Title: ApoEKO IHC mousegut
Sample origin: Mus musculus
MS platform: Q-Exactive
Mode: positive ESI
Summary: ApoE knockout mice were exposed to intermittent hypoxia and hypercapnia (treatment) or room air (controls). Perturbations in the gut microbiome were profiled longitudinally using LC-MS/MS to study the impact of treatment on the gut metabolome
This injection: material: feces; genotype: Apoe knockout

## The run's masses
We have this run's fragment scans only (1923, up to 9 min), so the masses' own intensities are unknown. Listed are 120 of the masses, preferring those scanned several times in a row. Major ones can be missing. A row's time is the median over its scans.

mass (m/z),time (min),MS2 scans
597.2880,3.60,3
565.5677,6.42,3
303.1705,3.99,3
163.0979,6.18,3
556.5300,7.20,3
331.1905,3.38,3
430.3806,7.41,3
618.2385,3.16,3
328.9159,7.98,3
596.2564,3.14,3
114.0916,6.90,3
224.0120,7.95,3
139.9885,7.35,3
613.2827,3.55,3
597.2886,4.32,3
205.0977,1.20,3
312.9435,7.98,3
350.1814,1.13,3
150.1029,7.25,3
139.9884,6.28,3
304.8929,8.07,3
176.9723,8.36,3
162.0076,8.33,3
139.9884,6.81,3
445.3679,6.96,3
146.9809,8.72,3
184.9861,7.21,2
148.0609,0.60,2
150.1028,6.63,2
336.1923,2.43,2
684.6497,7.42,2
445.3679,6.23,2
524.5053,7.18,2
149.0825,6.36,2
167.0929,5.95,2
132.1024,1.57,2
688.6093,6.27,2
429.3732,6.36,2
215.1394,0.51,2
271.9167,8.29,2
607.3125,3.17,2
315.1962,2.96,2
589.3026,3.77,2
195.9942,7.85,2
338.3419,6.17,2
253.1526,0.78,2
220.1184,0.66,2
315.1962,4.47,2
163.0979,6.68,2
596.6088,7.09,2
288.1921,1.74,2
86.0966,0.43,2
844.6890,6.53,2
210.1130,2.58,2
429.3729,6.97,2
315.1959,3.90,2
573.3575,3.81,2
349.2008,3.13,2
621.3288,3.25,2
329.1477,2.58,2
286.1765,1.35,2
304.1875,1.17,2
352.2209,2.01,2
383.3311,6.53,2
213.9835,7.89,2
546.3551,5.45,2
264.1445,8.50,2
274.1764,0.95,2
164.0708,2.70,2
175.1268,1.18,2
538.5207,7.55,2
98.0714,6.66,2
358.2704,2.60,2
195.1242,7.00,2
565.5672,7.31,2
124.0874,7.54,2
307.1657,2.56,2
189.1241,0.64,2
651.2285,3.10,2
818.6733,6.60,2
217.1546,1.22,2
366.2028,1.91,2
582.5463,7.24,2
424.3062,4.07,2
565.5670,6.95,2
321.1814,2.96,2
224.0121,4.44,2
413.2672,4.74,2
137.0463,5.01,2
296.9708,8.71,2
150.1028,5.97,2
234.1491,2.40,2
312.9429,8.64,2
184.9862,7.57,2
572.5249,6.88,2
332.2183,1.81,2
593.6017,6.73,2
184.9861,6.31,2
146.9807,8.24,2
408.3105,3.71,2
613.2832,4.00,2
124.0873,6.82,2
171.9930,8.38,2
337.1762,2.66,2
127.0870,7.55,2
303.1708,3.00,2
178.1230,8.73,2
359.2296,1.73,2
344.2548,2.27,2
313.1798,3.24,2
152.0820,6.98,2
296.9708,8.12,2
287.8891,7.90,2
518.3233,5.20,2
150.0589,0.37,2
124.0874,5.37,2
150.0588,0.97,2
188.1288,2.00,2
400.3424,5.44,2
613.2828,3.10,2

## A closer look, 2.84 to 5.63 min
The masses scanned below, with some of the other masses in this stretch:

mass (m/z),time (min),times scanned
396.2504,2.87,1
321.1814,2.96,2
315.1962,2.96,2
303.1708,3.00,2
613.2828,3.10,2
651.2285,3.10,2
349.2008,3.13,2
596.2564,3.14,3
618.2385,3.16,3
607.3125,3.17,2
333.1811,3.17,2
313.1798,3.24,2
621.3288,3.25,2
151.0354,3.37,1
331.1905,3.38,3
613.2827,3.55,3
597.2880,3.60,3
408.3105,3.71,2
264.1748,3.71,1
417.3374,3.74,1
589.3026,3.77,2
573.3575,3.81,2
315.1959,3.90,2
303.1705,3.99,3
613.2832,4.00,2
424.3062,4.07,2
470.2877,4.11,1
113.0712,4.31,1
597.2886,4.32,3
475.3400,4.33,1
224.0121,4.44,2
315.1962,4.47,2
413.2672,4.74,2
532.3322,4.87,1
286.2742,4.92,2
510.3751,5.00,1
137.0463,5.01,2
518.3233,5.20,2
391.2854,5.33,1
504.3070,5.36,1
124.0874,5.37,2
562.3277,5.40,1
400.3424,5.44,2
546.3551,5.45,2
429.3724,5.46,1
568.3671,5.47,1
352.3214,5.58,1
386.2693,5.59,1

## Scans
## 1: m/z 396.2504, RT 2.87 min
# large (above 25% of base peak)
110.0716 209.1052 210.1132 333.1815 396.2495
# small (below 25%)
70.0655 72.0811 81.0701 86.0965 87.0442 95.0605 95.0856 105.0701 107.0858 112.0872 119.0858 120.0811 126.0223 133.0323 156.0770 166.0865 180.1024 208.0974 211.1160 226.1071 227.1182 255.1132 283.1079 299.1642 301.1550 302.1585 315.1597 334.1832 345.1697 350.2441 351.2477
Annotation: Likely formula C20H33N3O5 ([M+H]+, ion C20H34N3O5+). (p = 0.84).
Candidates for C20H33N3O5 [M+H]+, with the chance of each: O=C(O)CCCCCCCCCCCCC(=O)NC(Cc1cnc[nH]1)C(=O)O (in silico): 16%; something else: 84%
Peak assignments: 70.0655 = C4H8N+; 72.0811 = C4H10N+; 81.0701 = C6H9+; 86.0965 = C5H12N+; 87.0442 = C4H7O2+; 95.0605 = C5H7N2+; 95.0856 = C7H11+; 105.0701 = C8H9+; 107.0858 = C8H11+; 110.0716 = C5H8N3+; 112.0872 = C5H10N3+; 119.0858 = C9H11+; 120.0811 = C8H10N+; 156.0770 = C6H10N3O2+; 166.0865 = C9H12NO2+; 180.1024 = C10H14NO2+; 208.0974 = C11H14NO3+; 209.1052 = C11H15NO3+•; 210.1132 = C11H16NO3+; 226.1071 = C11H16NO4+; 299.1642 = C19H23O3+; 301.1550 = C17H21N2O3+; 333.1815 = C18H25N2O4+; 350.2441 = C19H32N3O3+; 396.2495 = precursor

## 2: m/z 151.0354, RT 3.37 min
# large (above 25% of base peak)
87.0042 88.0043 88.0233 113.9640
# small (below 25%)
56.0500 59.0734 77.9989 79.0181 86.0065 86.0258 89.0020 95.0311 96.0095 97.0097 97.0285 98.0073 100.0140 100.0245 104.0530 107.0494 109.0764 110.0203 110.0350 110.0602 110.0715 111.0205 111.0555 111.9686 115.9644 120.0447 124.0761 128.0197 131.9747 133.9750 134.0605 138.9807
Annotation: By mass alone: 97.0285 C5H5O2+.

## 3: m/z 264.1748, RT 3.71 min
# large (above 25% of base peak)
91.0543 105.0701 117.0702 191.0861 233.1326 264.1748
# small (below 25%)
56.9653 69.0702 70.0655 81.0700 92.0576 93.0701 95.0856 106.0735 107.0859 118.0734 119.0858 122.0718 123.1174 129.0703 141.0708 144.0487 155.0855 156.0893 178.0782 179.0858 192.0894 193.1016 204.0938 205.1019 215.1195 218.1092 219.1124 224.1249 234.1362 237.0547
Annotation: Likely Nortriptyline, CNCCC=C1c2ccccc2CCc2ccccc21 (C19H21N, [M+H]+). (p = 0.73). Class: Dibenzocycloheptenes.
Candidates for C19H21N [M+H]+, with the chance of each: Nortriptyline, CNCCC=C1c2ccccc2CCc2ccccc21: 73%; something else: 27%
Peak assignments: 70.0655 = C4H8N+; 91.0543 = C7H7+ benzyl/tropylium; 105.0701 = C8H9+; 117.0702 = C9H9+; 129.0703 = C10H9+; 155.0855 = C12H11+; 191.0861 = C15H11+; 205.1019 = C16H13+; 218.1092 = C17H14+•; 233.1326 = C18H17+; 264.1748 = precursor

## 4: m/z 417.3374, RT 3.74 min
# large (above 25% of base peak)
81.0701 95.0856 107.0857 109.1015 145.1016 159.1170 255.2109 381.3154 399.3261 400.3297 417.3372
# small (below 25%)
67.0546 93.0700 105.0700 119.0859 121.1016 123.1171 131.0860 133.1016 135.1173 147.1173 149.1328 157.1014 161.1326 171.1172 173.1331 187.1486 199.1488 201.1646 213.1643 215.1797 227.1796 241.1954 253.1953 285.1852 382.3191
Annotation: Likely formula C27H48O5 ([M+H-2H2O]+, ion C27H45O3+). (p = 0.84).
Candidates, with the chance of each: 5beta-Bufol, CC(CCCC(C)(O)CO)C1CCC2C3C(O)CC4CC(O)CCC4(C)C3CC(O)C12C as [M+H-2H2O]+: 9%; Secalciferol, C=C1CCC(O)CC1=CC=C1CCCC2(C)C1CCC2C(C)CCC(O)C(C)(C)O as [M+H]+: 5%; Latimerol, CC(CCCC(CO)CO)C1CCC2C3C(O)CC4CC(O)CCC4(C)C3CC(O)C12C as [M+H-2H2O]+: 5%; something else: 81%
Peak assignments: 67.0546 = C5H7+; 81.0701 = C6H9+; 93.0700 = C7H9+; 95.0856 = C7H11+; 105.0700 = C8H9+; 107.0857 = C8H11+; 109.1015 = C8H13+; 119.0859 = C9H11+; 121.1016 = C9H13+; 123.1171 = C9H15+; 131.0860 = C10H11+; 133.1016 = C10H13+; 135.1173 = C10H15+; 145.1016 = C11H13+; 147.1173 = C11H15+; 149.1328 = C11H17+; 157.1014 = C12H13+; 159.1170 = C12H15+; 161.1326 = C12H17+; 171.1172 = C13H15+; 173.1331 = C13H17+; 187.1486 = C14H19+; 199.1488 = C15H19+; 201.1646 = C15H21+; 213.1643 = C16H21+; 215.1797 = C16H23+; 227.1796 = C17H23+; 241.1954 = C18H25+; 255.2109 = C19H27+; 381.3154 = C27H41O+; 399.3261 = C27H43O2+; 417.3372 = precursor

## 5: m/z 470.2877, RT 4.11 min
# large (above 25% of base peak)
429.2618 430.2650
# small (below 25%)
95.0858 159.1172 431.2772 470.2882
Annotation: Ranked ion formulas (unconfirmed): C21H45NO8P+ 0.13.

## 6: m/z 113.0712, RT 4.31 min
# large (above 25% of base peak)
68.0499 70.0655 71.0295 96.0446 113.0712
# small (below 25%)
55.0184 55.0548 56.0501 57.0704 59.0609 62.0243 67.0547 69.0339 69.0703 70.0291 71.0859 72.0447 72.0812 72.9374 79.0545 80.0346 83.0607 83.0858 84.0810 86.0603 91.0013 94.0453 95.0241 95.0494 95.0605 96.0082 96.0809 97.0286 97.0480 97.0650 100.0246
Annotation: Tentative composition C5H9N2O+.

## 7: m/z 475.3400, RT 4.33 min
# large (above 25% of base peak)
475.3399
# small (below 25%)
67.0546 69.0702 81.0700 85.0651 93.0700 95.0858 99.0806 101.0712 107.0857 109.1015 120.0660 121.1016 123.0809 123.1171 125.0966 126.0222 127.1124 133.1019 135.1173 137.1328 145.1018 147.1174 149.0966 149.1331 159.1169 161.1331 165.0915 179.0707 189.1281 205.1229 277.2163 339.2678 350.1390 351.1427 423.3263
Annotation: By mass alone: 161.1331 C12H17+, 159.1169 C12H15+, 149.1331 C11H17+, 149.0966 C10H13O+, 147.1174 C11H15+, 145.1018 C11H13+, 137.1328 C10H17+, 135.1173 C10H15+, 133.1019 C10H13+, 127.1124 C8H15O+, 125.0966 C8H13O+, 123.1171 C9H15+, 123.0809 C8H11O+, 121.1016 C9H13+, 120.0660 C4H10NO3+, 109.1015 C8H13+, 107.0857 C8H11+, 101.0712 C4H9N2O+, 99.0806 C6H11O+, 95.0858 C7H11+, 93.0700 C7H9+, 85.0651 C5H9O+, 81.0700 C6H9+, 69.0702 C5H9+, 67.0546 C5H7+.

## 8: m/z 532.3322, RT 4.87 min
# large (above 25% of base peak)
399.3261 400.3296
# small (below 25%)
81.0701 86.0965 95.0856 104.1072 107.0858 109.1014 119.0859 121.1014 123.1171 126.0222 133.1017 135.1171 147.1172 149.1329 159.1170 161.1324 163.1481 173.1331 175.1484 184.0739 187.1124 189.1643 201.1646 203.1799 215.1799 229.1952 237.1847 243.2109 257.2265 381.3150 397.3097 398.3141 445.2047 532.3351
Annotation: By mass alone: 163.1481 C12H19+, 161.1324 C12H17+, 149.1329 C11H17+, 147.1172 C11H15+, 135.1171 C10H15+, 133.1017 C10H13+, 123.1171 C9H15+, 121.1014 C9H13+, 119.0859 C9H11+, 109.1014 C8H13+, 107.0858 C8H11+, 104.1072 C5H14NO+, 95.0856 C7H11+, 86.0965 C5H12N+, 81.0701 C6H9+.

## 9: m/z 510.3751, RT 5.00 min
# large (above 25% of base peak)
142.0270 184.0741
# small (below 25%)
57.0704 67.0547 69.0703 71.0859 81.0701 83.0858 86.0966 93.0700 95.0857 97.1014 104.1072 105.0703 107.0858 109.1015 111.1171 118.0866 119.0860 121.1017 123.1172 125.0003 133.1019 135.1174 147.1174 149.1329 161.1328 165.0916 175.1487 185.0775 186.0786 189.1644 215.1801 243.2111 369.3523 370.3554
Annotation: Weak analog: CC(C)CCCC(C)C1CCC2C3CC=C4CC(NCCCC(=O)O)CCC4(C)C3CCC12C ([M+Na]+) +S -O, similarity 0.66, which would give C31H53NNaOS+. By mass alone: 161.1328 C12H17+, 147.1174 C11H15+, 135.1174 C10H15+, 109.1015 C8H13+, 104.1072 C5H14NO+, 95.0857 C7H11+, 86.0966 C5H12N+, 83.0858 C6H11+, 81.0701 C6H9+.

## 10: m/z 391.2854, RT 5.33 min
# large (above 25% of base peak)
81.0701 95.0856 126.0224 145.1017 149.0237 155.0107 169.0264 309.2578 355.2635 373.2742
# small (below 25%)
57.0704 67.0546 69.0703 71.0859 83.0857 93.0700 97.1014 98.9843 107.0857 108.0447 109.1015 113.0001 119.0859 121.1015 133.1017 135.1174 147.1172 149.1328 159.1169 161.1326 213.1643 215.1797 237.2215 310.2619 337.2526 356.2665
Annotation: Tentative composition C24H39O4+. (p = 0.88).
Peak assignments: 57.0704 = C4H9+; 67.0546 = C5H7+; 69.0703 = C5H9+; 71.0859 = C5H11+; 81.0701 = C6H9+; 83.0857 = C6H11+; 93.0700 = C7H9+; 95.0856 = C7H11+; 97.1014 = C7H13+; 107.0857 = C8H11+; 109.1015 = C8H13+; 119.0859 = C9H11+; 121.1015 = C9H13+; 133.1017 = C10H13+; 135.1174 = C10H15+; 145.1017 = C11H13+; 147.1172 = C11H15+; 149.0237 = C8H5O3+; 149.1328 = C11H17+; 159.1169 = C12H15+; 161.1326 = C12H17+; 213.1643 = C16H21+; 215.1797 = C16H23+; 237.2215 = C16H29O+; 309.2578 = C23H33+; 337.2526 = C24H33O+; 355.2635 = C24H35O2+; 373.2742 = C24H37O3+

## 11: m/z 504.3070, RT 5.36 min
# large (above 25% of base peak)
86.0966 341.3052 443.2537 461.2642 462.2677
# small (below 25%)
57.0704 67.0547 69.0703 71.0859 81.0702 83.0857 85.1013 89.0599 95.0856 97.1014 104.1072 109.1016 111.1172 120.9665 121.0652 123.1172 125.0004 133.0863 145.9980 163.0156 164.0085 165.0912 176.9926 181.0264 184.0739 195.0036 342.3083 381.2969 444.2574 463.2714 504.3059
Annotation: A weak lead: LPE 18:0, C23H48NO7P, [M+Na]+. (p = 0.61).
Peak assignments: 57.0704 = C4H9+; 71.0859 = C5H11+; 81.0702 = C6H9+; 85.1013 = C6H13+; 86.0966 = C5H12N+; 89.0599 = C4H9O2+; 95.0856 = C7H11+; 104.1072 = C5H14NO+; 133.0863 = C6H13O3+; 145.9980 = C2H6NNaO3P+; 164.0085 = C2H8NNaO4P+; 176.9926 = C3H7NaO5P+; 195.0036 = C3H9NaO6P+; 341.3052 = C21H41O3+; 443.2537 = C21H41NaO6P+; 461.2642 = C21H43NaO7P+; 504.3059 = precursor

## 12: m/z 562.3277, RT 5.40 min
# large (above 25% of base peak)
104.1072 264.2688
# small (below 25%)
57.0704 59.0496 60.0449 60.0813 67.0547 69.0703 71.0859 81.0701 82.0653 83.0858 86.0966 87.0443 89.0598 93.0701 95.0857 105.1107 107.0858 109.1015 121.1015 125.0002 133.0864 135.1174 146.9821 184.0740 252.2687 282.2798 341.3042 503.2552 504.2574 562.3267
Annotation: Likely the lipid LPC 18:0 (C26H54NO7P, [M+K]+). (p = 0.72).
Peak assignments: 59.0496 = C3H7O+; 86.0966 = C5H12N+; 104.1072 = C5H14NO+; 264.2688 = C18H34N+; 282.2798 = C18H36NO+; 503.2552 = C23H45KO7P+; 562.3267 = precursor

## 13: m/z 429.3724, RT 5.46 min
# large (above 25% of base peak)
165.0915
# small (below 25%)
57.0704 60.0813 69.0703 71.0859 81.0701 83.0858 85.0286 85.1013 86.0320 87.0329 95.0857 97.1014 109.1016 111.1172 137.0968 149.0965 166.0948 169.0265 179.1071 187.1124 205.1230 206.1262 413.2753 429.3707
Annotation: Likely formula C29H48O2 ([M+H]+, ion C29H49O2+). (p = 0.81).
Candidates for C29H48O2 [M+H]+, with the chance of each: Cc1c(C)c2c(c(C)c1O)CCC(C)(C=CCC(C)CCCC(C)CCCC(C)C)O2: 19%; Cc1c(C)c2c(c(C)c1O)CCC(C)(CCCC(C)CCCC(C)CCC1CC1C)O2: 5%; C=C(C)C(CCC(C)CCCC(C)C)CCC1(C)CCc2c(C)c(O)c(C)c(C)c2O1: 4%; CCCCCCCCCCCCCC=CCC1(C)CCc2c(C)c(O)c(C)c(C)c2O1: 3%; something else: 69%
Peak assignments: 85.0286 = C4H5O2+; 149.0965 = C10H13O+; 165.0915 = C10H13O2+; 205.1230 = C13H17O2+; 429.3707 = precursor

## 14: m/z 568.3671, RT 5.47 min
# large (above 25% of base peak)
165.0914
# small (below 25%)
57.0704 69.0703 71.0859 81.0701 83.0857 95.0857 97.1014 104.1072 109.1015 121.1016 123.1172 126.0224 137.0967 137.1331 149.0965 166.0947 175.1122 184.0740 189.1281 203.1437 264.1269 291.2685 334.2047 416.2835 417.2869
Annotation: Likely formula C31H53NO6S ([M+H]+, ion C31H54NO6S+). (p = 0.94). Class: Prenol lipids.
Candidates for C31H53NO6S [M+H]+, with the chance of each: Cc1c(C)c2c(c(C)c1O)CCC(C)(CCCC(C)CCCC(C)CCCC(C)C(=O)NCCS(=O)(=O)O)O2 (in silico): 19%; something else: 81%
Peak assignments: 126.0224 = C2H8NO3S+; 165.0914 = C10H13O2+; 416.2835 = C22H42NO4S+

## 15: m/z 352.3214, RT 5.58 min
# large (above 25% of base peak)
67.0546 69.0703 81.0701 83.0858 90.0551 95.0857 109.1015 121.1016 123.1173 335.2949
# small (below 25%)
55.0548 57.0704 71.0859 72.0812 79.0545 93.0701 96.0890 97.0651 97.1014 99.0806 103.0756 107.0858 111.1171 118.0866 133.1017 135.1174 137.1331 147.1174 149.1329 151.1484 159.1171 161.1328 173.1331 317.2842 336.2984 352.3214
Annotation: The ion is C22H42NO2+. (p = 1.00).
Peak assignments: 55.0548 = C4H7+; 57.0704 = C4H9+; 67.0546 = C5H7+; 69.0703 = C5H9+; 71.0859 = C5H11+; 79.0545 = C6H7+; 81.0701 = C6H9+; 83.0858 = C6H11+; 93.0701 = C7H9+; 95.0857 = C7H11+; 97.0651 = C6H9O+; 97.1014 = C7H13+; 99.0806 = C6H11O+; 103.0756 = C5H11O2+; 107.0858 = C8H11+; 109.1015 = C8H13+; 111.1171 = C8H15+; 121.1016 = C9H13+; 123.1173 = C9H15+; 133.1017 = C10H13+; 135.1174 = C10H15+; 137.1331 = C10H17+; 147.1174 = C11H15+; 149.1329 = C11H17+; 151.1484 = C11H19+; 159.1171 = C12H15+; 161.1328 = C12H17+; 173.1331 = C13H17+; 317.2842 = C22H37O+; 335.2949 = C22H39O2+; 352.3214 = precursor

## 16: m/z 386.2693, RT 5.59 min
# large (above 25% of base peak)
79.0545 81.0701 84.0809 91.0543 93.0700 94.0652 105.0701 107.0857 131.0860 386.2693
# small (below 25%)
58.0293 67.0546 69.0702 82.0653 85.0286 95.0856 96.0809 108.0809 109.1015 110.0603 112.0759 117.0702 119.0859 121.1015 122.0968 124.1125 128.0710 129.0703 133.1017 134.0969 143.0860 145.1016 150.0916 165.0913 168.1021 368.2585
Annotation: The ion is C24H36NO3+. (p = 0.98).
Peak assignments: 58.0293 = C2H4NO+; 67.0546 = C5H7+; 69.0702 = C5H9+; 79.0545 = C6H7+; 81.0701 = C6H9+; 82.0653 = C5H8N+; 84.0809 = C5H10N+; 85.0286 = C4H5O2+; 91.0543 = C7H7+; 93.0700 = C7H9+; 94.0652 = C6H8N+; 95.0856 = C7H11+; 96.0809 = C6H10N+; 105.0701 = C8H9+; 107.0857 = C8H11+; 108.0809 = C7H10N+; 109.1015 = C8H13+; 110.0603 = C6H8NO+; 112.0759 = C6H10NO+; 117.0702 = C9H9+; 119.0859 = C9H11+; 121.1015 = C9H13+; 122.0968 = C8H12N+; 124.1125 = C8H14N+; 128.0710 = C6H10NO2+; 129.0703 = C10H9+; 131.0860 = C10H11+; 133.1017 = C10H13+; 134.0969 = C9H12N+; 143.0860 = C11H11+; 145.1016 = C11H13+; 150.0916 = C9H12NO+; 165.0913 = C10H13O2+; 168.1021 = C9H14NO2+; 368.2585 = C24H34NO2+; 386.2693 = precursor

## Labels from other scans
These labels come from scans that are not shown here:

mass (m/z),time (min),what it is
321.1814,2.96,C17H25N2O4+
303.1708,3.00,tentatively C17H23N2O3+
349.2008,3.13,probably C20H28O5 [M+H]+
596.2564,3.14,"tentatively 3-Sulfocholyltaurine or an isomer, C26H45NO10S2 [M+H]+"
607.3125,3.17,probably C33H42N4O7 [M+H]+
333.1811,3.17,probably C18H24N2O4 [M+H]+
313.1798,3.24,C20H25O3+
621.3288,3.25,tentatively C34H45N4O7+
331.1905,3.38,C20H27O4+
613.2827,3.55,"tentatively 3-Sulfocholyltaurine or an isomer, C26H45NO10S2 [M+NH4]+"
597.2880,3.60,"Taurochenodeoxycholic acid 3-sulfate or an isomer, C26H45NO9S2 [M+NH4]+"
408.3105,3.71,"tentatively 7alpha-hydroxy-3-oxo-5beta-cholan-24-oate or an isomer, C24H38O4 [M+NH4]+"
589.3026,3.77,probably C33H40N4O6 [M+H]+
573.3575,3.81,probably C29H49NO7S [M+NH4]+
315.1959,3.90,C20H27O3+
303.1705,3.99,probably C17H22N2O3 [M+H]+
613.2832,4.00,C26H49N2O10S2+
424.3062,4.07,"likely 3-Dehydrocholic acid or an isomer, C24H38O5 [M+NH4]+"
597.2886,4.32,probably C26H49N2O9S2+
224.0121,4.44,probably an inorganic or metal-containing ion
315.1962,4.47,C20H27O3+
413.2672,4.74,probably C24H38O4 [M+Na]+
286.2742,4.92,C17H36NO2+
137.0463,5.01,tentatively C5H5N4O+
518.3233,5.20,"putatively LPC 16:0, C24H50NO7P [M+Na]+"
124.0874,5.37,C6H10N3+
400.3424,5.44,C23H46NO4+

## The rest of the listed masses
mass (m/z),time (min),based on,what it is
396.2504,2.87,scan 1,probably C20H33N3O5 [M+H]+
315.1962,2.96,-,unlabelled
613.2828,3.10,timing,probably [M+NH4]+ of the molecule that gives 596.2564 (tentatively 3-Sulfocholyltaurine or an isomer)
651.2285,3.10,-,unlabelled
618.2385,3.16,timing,probably [M+Na]+ of the molecule that gives 596.2564 (tentatively 3-Sulfocholyltaurine or an isomer)
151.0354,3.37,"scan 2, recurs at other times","unlabelled (perhaps background, or a peak's tail)"
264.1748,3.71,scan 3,"likely Nortriptyline, C19H21N [M+H]+"
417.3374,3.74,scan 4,probably C27H48O5 [M+H-2H2O]+
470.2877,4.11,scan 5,unlabelled
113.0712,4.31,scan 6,tentatively C5H9N2O+
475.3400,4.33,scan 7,unlabelled
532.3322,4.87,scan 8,unlabelled
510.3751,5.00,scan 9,unlabelled
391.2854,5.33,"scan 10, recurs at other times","tentatively C24H39O4+ (perhaps background, or a peak's tail)"
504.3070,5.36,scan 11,"tentatively LPE 18:0, C23H48NO7P [M+Na]+"
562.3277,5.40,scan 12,"likely LPC 18:0, C26H54NO7P [M+K]+"
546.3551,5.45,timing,probably [M+Na]+ of the molecule that gives 562.3277 (likely LPC 18:0)
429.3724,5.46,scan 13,probably C29H48O2 [M+H]+
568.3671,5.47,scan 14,probably C31H53NO6S [M+H]+
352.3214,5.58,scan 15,C22H42NO2+
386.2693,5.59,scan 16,C24H36NO3+

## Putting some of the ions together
- At 3.14 min, 3 masses probably come from one molecule, tentatively 3-Sulfocholyltaurine or an isomer (C26H45NO10S2): 596.2564 [M+H]+, 618.2385 [M+Na]+ and 613.2828 [M+NH4]+.
- At 5.40 min, 2 masses probably come from one molecule, likely LPC 18:0 (C26H54NO7P): 562.3277 [M+K]+ and 546.3551 [M+Na]+.